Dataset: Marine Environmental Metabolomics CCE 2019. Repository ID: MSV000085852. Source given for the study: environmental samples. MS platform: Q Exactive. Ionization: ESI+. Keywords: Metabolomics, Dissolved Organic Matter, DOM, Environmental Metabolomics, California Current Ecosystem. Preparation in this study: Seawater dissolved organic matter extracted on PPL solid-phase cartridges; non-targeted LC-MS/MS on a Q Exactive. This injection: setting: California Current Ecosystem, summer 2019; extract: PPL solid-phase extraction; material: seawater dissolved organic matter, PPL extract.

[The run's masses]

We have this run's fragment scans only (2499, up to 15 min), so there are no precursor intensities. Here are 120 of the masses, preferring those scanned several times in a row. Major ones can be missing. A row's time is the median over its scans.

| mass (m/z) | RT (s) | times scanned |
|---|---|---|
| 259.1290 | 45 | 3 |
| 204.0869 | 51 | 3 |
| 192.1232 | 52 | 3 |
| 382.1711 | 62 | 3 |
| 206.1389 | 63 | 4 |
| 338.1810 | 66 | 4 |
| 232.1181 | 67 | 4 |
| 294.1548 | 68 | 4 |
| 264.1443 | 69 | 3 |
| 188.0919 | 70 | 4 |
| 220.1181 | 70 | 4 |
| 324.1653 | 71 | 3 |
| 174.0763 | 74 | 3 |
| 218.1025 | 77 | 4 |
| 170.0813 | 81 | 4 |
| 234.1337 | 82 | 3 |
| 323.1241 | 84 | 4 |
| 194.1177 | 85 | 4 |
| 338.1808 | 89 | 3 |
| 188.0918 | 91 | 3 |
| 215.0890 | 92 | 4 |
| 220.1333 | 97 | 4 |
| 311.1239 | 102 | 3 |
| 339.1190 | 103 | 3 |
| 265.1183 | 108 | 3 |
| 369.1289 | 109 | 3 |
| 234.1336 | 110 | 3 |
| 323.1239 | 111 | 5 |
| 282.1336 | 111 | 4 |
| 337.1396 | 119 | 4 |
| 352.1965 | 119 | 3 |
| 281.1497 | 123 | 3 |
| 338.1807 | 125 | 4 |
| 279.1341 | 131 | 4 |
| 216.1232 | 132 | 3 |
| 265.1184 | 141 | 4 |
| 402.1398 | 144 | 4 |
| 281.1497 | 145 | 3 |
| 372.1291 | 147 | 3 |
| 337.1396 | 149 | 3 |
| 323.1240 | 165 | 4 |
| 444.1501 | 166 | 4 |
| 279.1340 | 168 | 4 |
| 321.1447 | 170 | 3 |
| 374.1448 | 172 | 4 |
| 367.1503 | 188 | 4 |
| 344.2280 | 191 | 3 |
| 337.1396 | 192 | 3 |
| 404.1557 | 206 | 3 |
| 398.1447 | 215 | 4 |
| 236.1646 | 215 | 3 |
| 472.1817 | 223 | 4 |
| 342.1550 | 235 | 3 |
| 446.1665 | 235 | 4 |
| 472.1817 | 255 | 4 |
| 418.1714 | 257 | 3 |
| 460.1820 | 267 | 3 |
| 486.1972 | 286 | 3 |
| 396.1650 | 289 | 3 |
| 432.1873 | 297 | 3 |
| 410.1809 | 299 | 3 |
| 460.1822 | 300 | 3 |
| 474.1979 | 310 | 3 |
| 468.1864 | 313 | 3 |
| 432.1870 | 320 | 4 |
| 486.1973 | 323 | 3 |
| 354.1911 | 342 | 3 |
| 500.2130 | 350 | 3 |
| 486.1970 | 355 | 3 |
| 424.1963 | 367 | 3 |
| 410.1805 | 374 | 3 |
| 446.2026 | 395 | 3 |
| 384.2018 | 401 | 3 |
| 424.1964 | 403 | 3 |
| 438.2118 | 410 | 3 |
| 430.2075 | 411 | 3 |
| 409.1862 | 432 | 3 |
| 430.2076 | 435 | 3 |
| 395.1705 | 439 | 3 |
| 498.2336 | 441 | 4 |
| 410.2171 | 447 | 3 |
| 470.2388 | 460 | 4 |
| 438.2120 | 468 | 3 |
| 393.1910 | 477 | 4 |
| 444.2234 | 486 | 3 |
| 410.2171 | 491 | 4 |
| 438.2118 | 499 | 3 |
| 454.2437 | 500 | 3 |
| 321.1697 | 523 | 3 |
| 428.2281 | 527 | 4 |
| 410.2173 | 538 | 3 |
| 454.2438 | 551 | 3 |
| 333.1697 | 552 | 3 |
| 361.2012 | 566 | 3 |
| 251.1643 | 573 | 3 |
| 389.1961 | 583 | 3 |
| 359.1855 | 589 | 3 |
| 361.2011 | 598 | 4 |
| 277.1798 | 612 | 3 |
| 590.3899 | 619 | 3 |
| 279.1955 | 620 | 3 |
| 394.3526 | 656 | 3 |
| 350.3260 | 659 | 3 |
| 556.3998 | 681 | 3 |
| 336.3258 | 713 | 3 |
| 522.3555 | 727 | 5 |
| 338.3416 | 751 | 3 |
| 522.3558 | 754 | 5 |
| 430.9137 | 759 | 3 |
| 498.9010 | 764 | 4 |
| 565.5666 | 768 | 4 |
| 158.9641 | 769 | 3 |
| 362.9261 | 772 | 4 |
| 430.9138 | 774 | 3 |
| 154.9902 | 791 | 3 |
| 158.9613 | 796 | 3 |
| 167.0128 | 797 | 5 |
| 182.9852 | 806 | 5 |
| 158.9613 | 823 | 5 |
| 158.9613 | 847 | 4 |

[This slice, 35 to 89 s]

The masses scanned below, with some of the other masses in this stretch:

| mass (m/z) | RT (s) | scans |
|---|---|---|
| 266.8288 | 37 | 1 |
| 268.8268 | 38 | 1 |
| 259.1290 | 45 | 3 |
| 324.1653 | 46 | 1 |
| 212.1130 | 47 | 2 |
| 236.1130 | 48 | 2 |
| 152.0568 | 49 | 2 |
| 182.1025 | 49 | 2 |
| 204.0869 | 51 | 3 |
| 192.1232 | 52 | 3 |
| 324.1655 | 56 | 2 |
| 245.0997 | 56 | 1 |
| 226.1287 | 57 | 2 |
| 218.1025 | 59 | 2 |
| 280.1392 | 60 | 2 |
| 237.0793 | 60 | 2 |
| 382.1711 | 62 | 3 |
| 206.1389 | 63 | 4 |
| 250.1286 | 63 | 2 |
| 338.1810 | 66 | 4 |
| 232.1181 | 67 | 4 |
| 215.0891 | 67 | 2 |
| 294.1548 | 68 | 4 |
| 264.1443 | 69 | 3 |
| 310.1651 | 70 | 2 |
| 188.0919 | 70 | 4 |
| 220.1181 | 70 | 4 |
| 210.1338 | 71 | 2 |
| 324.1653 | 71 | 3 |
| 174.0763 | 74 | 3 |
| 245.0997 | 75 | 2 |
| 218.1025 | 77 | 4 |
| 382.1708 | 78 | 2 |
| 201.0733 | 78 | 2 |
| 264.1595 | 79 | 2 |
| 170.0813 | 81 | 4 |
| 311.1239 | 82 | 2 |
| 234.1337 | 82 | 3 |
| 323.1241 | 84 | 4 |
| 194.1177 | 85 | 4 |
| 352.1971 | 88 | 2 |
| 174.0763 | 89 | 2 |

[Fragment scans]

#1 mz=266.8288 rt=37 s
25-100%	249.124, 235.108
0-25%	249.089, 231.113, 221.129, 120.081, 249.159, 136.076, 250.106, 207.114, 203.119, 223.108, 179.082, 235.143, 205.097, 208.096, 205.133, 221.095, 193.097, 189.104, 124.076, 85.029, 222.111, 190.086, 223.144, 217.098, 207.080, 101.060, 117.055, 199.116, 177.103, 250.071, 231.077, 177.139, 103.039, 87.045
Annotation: Unknown.

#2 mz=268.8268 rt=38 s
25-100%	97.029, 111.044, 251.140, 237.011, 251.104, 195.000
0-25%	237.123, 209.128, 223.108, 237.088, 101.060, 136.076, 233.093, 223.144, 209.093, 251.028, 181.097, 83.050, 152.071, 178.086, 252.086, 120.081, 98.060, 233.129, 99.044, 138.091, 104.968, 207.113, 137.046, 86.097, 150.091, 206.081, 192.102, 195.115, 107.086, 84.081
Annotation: Unassigned.

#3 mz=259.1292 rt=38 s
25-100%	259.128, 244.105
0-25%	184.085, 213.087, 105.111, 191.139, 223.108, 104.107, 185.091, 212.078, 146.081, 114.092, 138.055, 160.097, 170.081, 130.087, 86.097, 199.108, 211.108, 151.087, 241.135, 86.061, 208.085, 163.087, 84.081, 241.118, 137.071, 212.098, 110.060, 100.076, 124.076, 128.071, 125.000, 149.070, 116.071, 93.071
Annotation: Ranked ion formulas (unconfirmed): C11H19N2O5+ 0.86. The first would be C11H18N2O5 as [M+H]+. If C11H19N2O5+: assigned product ions: 241.118 C11H17N2O4+, 223.108 C11H15N2O3+, 213.087 C9H13N2O4+, 211.108 C10H15N2O3+, 199.108 C9H15N2O3+, 170.081 C8H12NO3+, 163.087 C9H11N2O+, 160.097 C7H14NO3+, 151.087 C8H11N2O+, 146.081 C6H12NO3+, 138.055 C7H8NO2+, 137.071 C7H9N2O+, 130.087 C6H12NO2+, 114.092 C6H12NO+, 110.060 C6H8NO+, 104.107 C5H14NO+, 100.076 C5H10NO+, 86.097 C5H12N+, 86.061 C4H8NO+, 84.081 C5H10N+. Neutral losses: 2 H2O to 223.108, C2H6O to 213.087.

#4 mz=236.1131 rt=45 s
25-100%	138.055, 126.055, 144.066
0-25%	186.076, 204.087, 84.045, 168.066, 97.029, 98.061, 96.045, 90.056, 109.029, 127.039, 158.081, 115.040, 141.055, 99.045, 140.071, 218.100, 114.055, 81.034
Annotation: [M+H]+ of C9H17NO6; probably Methyl 2-acetamido-2-deoxy-glucopyranoside, COC1OC(CO)C(O)C(O)C1NC(C)=O or a near isomer.
Peaks:
- 84.045: C4H6NO+
- 90.056: C3H8NO2+
- 96.045: C5H6NO+
- 97.029: C5H5O2+
- 98.061: C5H8NO+
- 109.029: C6H5O2+
- 126.055: C6H8NO2+
- 138.055: C7H8NO2+
- 144.066: C6H10NO3+ (loss of C3H8O3)
- 168.066: C8H10NO3+
- 186.076: C8H12NO4+
- 204.087: C8H14NO5+ (loss of CH4O)

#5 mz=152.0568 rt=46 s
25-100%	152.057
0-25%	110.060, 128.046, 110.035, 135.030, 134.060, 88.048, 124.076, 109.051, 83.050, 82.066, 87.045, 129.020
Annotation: Ion formula C5H6N5O+; adduct and structure open.

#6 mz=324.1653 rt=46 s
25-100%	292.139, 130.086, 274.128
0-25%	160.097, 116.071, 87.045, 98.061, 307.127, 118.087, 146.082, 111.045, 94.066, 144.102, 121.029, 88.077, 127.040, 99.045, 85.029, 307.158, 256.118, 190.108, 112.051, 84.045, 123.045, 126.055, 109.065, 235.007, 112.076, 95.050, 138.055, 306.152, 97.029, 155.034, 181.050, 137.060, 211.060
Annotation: Likely formula C13H25NO8 ([M+H]+, ion C13H26NO8+).
Peaks:
- 84.045: C4H6NO+
- 85.029: C4H5O2+
- 87.045: C4H7O2+
- 88.077: C4H10NO+
- 94.066: C6H8N+
- 95.050: C6H7O+
- 97.029: C5H5O2+
- 98.061: C5H8NO+
- 99.045: C5H7O2+
- 109.065: C7H9O+
- 111.045: C6H7O2+
- 112.076: C6H10NO+
- 116.071: C5H10NO2+
- 118.087: C5H12NO2+
- 121.029: C7H5O2+
- 123.045: C7H7O2+
- 126.055: C6H8NO2+
- 127.040: C6H7O3+
- 130.086: C6H12NO2+
- 137.060: C8H9O2+
- 138.055: C7H8NO2+
- 144.102: C7H14NO2+
- 146.082: C6H12NO3+
- 155.034: C7H7O4+
- 160.097: C7H14NO3+
- 190.108: C8H16NO4+
- 211.060: C10H11O5+
- 256.118: C12H18NO5+
- 292.139: C12H22NO7+ (loss of CH4O)

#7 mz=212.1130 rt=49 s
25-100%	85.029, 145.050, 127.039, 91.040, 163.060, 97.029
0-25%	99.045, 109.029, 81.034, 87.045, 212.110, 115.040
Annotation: [M+NH4]+ of C7H14O6; a weak lead is Methyl beta-galactoside, COC1OC(CO)C(O)C(O)C1O or something close to it.
Peaks:
- 81.034: C5H5O+
- 85.029: C4H5O2+
- 91.040: C3H7O3+
- 97.029: C5H5O2+
- 99.045: C5H7O2+
- 109.029: C6H5O2+
- 127.039: C6H7O3+
- 145.050: C6H9O4+
- 163.060: C6H11O5+

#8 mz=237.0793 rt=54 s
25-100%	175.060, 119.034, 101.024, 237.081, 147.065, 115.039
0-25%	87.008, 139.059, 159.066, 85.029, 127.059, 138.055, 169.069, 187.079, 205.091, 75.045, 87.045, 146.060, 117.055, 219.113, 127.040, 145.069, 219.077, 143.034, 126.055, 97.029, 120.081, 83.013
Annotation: Ranked ion formulas (unconfirmed): C9H17O5S+ 0.85. The first would be C9H16O5S as [M+H]+. If C9H17O5S+: fragments: 175.060 C7H11O5+, 159.066 C7H11O4+, 147.065 C6H11O4+, 139.059 C8H11S+, 127.059 C7H11S+, 119.034 C4H7O4+, 115.039 C5H7O3+, 101.024 C4H5O3+, 87.008 C3H3O3+, 85.029 C4H5O2+.

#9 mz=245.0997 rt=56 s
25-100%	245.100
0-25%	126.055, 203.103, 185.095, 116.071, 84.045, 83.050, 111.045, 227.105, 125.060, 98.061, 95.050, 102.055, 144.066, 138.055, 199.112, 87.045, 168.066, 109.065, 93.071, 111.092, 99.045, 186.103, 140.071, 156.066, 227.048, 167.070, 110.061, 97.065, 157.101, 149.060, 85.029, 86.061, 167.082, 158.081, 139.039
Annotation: Best ion formula, uncertain: C9H18NaO6+. This scan alone may not settle the call.

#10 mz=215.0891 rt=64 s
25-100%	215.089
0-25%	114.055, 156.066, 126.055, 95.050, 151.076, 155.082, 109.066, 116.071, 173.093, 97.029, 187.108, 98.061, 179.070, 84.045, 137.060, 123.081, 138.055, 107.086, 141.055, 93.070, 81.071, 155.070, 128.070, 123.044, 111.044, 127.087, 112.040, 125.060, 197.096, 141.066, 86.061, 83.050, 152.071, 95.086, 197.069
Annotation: Best ion formula, uncertain: C8H16NaO5+. This scan alone may not settle the call.

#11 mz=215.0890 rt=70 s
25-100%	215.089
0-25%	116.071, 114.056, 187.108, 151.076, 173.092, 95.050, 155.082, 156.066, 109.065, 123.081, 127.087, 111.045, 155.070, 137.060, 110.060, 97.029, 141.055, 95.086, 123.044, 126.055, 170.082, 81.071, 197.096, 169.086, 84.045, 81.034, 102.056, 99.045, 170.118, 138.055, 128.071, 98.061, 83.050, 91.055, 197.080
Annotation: Best ion formula, uncertain: C8H16NaO5+.

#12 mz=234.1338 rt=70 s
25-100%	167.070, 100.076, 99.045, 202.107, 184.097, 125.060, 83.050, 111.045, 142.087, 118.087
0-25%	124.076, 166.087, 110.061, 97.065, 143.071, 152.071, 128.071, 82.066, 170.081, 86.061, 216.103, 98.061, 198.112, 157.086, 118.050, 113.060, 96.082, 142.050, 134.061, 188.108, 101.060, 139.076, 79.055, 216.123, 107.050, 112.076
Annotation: [M+H]+ of C10H19NO5; a weak lead is N-(4-hydroxy-2,5-dimethoxy-6-methyloxan-3-yl)acetamide, COC1OC(C)C(OC)C(O)C1NC(C)=O or something close to it.
Peaks:
- 79.055: C6H7+
- 82.066: C5H8N+
- 83.050: C5H7O+
- 86.061: C4H8NO+
- 96.082: C6H10N+
- 97.065: C6H9O+
- 98.061: C5H8NO+
- 99.045: C5H7O2+
- 100.076: C5H10NO+
- 101.060: C5H9O2+
- 107.050: C7H7O+
- 110.061: C6H8NO+
- 111.045: C6H7O2+
- 112.076: C6H10NO+
- 113.060: C6H9O2+
- 118.050: C4H8NO3+
- 118.087: C5H12NO2+
- 124.076: C7H10NO+
- 125.060: C7H9O2+
- 128.071: C6H10NO2+
- 134.061: C8H8NO+
- 139.076: C8H11O2+
- 142.087: C7H12NO2+ (loss of C3H8O3)
- 143.071: C7H11O3+ (loss of C3H9NO2)
- 152.071: C8H10NO2+
- 157.086: C8H13O3+ (loss of C2H7NO2)
- 166.087: C9H12NO2+
- 167.070: C9H11O3+
- 170.081: C8H12NO3+
- 184.097: C9H14NO3+
- 202.107: C9H16NO4+ (loss of CH4O)
- 216.123: C10H18NO4+ (loss of H2O)

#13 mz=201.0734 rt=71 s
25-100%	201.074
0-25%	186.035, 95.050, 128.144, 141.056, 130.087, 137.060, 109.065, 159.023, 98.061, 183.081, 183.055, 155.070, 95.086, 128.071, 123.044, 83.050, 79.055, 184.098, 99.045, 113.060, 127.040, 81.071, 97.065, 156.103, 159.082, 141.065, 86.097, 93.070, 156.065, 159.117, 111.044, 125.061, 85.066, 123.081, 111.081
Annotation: Fragments with one fitting formula: 128.071 C6H10NO2+, 127.040 C6H7O3+, 98.061 C5H8NO+.

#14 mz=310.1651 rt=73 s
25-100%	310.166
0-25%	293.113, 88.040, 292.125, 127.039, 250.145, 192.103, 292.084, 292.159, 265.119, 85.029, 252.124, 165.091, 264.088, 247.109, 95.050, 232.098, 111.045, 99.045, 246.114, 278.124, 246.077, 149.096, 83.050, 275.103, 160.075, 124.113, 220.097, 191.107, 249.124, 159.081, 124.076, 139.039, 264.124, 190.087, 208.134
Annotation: Best ion formula, uncertain: C16H24NO5+.
Peaks:
- 83.050: C5H7O+
- 85.029: C4H5O2+
- 88.040: C3H6NO2+
- 95.050: C6H7O+
- 99.045: C5H7O2+
- 111.045: C6H7O2+
- 124.076: C7H10NO+
- 124.113: C8H14N+
- 127.039: C6H7O3+
- 139.039: C7H7O3+
- 149.096: C10H13O+
- 159.081: C11H11O+
- 160.075: C10H10NO+
- 165.091: C10H13O2+
- 190.087: C11H12NO2+
- 191.107: C12H15O2+
- 192.103: C11H14NO2+
- 208.134: C12H18NO2+
- 220.097: C12H14NO3+ (loss of C4H10O2)
- 232.098: C13H14NO3+
- 246.114: C14H16NO3+
- 250.145: C14H20NO3+ (loss of C2H4O2)
- 252.124: C13H18NO4+ (loss of C3H6O)
- 264.124: C14H18NO4+ (loss of C2H6O)
- 310.166: precursor

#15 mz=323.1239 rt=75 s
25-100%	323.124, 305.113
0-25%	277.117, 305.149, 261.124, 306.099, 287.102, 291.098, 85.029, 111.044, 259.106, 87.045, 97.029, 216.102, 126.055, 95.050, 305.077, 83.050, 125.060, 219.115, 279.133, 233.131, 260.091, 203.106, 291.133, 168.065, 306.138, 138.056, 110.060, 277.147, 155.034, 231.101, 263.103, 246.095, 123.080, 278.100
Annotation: Best ion formula, uncertain: C15H19N2O6+.
Peaks:
- 83.050: C5H7O+
- 85.029: C4H5O2+
- 87.045: C4H7O2+
- 95.050: C6H7O+
- 97.029: C5H5O2+
- 110.060: C6H8NO+
- 111.044: C6H7O2+
- 123.080: C8H11O+
- 125.060: C7H9O2+
- 126.055: C6H8NO2+
- 138.056: C7H8NO2+
- 155.034: C7H7O4+
- 168.065: C8H10NO3+
- 216.102: C13H14NO2+
- 231.101: C14H15O3+ (loss of CH4N2O3)
- 259.106: C11H17NO6+•
- 261.124: C14H17N2O3+ (loss of CH2O3)
- 263.103: C13H15N2O4+ (loss of C2H4O2)
- 291.098: C14H15N2O5+ (loss of CH4O)
- 305.113: C15H17N2O5+ (loss of H2O)
- 306.099: C15H16NO6+ (loss of NH3)
- 323.124: precursor

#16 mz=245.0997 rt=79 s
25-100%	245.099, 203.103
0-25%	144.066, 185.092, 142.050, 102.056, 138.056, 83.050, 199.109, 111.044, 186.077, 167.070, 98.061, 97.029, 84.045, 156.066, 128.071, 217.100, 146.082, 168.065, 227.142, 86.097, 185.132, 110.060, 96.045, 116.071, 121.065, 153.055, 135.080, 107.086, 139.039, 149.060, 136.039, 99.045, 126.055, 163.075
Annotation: Fragments with one fitting formula: 138.056 C7H8NO2+, 135.080 C9H11O+, 128.071 C6H10NO2+, 126.055 C6H8NO2+, 121.065 C8H9O+, 116.071 C5H10NO2+, 107.086 C8H11+, 102.056 C4H8NO2+, 98.061 C5H8NO+, 86.097 C5H12N+, 84.045 C4H6NO+, 83.050 C5H7O+.

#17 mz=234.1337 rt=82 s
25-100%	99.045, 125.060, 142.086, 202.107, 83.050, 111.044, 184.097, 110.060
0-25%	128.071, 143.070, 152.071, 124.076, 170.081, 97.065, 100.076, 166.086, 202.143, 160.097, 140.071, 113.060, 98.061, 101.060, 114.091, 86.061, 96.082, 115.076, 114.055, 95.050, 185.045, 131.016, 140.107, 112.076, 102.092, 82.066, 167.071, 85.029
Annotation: [M+H]+ of C10H19NO5; a weak lead is N-(4-hydroxy-2,5-dimethoxy-6-methyloxan-3-yl)acetamide, COC1OC(C)C(OC)C(O)C1NC(C)=O or something close to it.
Peaks:
- 83.050: C5H7O+
- 86.061: C4H8NO+
- 95.050: C6H7O+
- 96.082: C6H10N+
- 97.065: C6H9O+
- 98.061: C5H8NO+
- 99.045: C5H7O2+
- 100.076: C5H10NO+
- 101.060: C5H9O2+
- 110.060: C6H8NO+
- 111.044: C6H7O2+
- 112.076: C6H10NO+
- 113.060: C6H9O2+
- 114.055: C5H8NO2+
- 114.091: C6H12NO+
- 115.076: C6H11O2+
- 124.076: C7H10NO+
- 125.060: C7H9O2+
- 128.071: C6H10NO2+
- 140.071: C7H10NO2+
- 140.107: C8H14NO+ (loss of C2H6O4)
- 142.086: C7H12NO2+ (loss of C3H8O3)
- 143.070: C7H11O3+ (loss of C3H9NO2)
- 152.071: C8H10NO2+
- 160.097: C7H14NO3+ (loss of C3H6O2)
- 166.086: C9H12NO2+
- 170.081: C8H12NO3+
- 184.097: C9H14NO3+
- 202.107: C9H16NO4+ (loss of CH4O)

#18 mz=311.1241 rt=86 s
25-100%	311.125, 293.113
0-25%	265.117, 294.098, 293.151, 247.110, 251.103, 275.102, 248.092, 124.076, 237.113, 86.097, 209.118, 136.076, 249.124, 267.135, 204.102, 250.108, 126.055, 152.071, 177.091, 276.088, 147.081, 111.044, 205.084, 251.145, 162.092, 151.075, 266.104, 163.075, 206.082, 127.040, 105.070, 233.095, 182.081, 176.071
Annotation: Likely formula C14H18N2O6 ([M+H]+, ion C14H19N2O6+).
Peaks:
- 86.097: C5H12N+
- 105.070: C8H9+
- 111.044: C6H7O2+
- 124.076: C7H10NO+
- 126.055: C6H8NO2+
- 127.040: C6H7O3+
- 136.076: C8H10NO+
- 147.081: C10H11O+
- 151.075: C9H11O2+
- 152.071: C8H10NO2+
- 162.092: C10H12NO+
- 163.075: C10H11O2+
- 176.071: C10H10NO2+
- 177.091: C11H13O2+
- 182.081: C9H12NO3+
- 204.102: C12H14NO2+
- 206.082: C11H12NO3+
- 209.118: C12H17O3+
- 237.113: C13H17O4+ (loss of CH2N2O2)
- 248.092: C13H14NO4+ (loss of CH5NO2)
- 249.124: C13H17N2O3+ (loss of CH2O3)
- 250.108: C13H16NO4+ (loss of CH3NO2)
- 251.103: C12H15N2O4+ (loss of C2H4O2)
- 266.104: C13H16NO5+ (loss of CH3NO)
- 267.135: C13H19N2O4+ (loss of CO2)
- 276.088: C14H14NO5+ (loss of H2O + NH3)
- 294.098: C14H16NO6+ (loss of NH3)
- 311.125: precursor

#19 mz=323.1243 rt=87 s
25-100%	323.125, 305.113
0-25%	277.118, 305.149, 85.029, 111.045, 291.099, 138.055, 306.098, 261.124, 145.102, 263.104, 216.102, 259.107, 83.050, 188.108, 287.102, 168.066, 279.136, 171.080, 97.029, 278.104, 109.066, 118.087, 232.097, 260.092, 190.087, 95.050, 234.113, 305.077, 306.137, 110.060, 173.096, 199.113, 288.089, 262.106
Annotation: Best ion formula, uncertain: C15H19N2O6+. This scan alone may not settle the call.
Peaks:
- 83.050: C5H7O+
- 85.029: C4H5O2+
- 95.050: C6H7O+
- 97.029: C5H5O2+
- 110.060: C6H8NO+
- 111.045: C6H7O2+
- 118.087: C5H12NO2+
- 138.055: C7H8NO2+
- 145.102: C11H13+
- 168.066: C8H10NO3+
- 171.080: C12H11O+
- 173.096: C12H13O+
- 188.108: C12H14NO+
- 190.087: C11H12NO2+
- 199.113: C14H15O+
- 216.102: C13H14NO2+
- 232.097: C13H14NO3+ (loss of C2H5NO3)
- 234.113: C13H16NO3+ (loss of C2H3NO3)
- 260.092: C14H14NO4+ (loss of CH5NO2)
- 261.124: C14H17N2O3+ (loss of CH2O3)
- 263.104: C13H15N2O4+ (loss of C2H4O2)
- 278.104: C14H16NO5+ (loss of CH3NO)
- 279.136: C14H19N2O4+ (loss of CO2)
- 291.099: C14H15N2O5+ (loss of CH4O)
- 305.113: C15H17N2O5+ (loss of H2O)
- 306.098: C15H16NO6+ (loss of NH3)
- 323.125: precursor

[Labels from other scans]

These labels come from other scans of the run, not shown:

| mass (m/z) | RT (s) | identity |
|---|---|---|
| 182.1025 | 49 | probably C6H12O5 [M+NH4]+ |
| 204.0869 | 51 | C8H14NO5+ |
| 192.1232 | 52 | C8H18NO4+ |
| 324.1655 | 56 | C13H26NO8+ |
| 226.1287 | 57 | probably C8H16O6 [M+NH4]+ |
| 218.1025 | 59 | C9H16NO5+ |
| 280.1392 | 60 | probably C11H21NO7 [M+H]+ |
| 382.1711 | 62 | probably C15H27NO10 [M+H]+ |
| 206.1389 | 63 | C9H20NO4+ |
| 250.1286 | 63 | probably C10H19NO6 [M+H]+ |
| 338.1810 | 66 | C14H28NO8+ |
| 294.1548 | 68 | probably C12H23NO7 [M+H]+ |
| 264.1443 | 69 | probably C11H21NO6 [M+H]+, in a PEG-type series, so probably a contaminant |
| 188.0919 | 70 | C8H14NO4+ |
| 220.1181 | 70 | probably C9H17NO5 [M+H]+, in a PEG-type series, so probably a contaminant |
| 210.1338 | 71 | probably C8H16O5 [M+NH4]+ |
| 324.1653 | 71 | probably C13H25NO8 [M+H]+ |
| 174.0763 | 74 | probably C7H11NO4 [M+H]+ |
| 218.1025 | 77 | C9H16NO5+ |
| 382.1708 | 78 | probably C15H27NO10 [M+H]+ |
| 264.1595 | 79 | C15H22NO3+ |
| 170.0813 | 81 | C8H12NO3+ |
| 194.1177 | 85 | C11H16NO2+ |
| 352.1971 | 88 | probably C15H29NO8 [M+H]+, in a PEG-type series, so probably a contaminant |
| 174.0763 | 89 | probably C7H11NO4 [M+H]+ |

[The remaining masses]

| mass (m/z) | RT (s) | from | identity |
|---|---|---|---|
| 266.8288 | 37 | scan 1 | unknown |
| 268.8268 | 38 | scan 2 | unknown |
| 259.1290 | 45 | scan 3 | unknown |
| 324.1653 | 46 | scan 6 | probably C13H25NO8 [M+H]+ |
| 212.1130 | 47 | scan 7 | tentatively Methyl beta-galactoside or an isomer, C7H14O6 [M+NH4]+ |
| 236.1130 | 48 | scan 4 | likely Methyl 2-acetamido-2-deoxy-glucopyranoside or an isomer, C9H17NO6 [M+H]+ |
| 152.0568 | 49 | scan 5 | probably C5H6N5O+ |
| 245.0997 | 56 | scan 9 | tentatively C9H18NaO6+ |
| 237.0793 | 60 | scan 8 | unknown |
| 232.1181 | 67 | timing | probably [M+H-H2O]+ of the molecule that gives 250.1286 (C10H19NO6) |
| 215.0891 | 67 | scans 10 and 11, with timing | probably [M+Na]+ of the molecule that gives 210.1338 (C8H16O5) |
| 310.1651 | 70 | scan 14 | tentatively C16H24NO5+ |
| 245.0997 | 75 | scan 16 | unknown |
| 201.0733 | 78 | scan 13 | unknown |
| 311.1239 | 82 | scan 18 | probably C14H18N2O6 [M+H]+ |
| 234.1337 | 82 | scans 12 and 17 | tentatively N-(4-hydroxy-2,5-dimethoxy-6-methyloxan-3-yl)acetamide or an isomer, C10H19NO5 [M+H]+ |
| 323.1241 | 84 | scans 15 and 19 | tentatively C15H19N2O6+ |

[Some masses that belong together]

- At 63 s, 2 masses probably come from one molecule, C10H19NO6: 250.1286 [M+H]+ and 232.1181 [M+H-H2O]+.
- At 71 s, 2 masses probably come from one molecule, C8H16O5: 210.1338 [M+NH4]+ and 215.0891 [M+Na]+.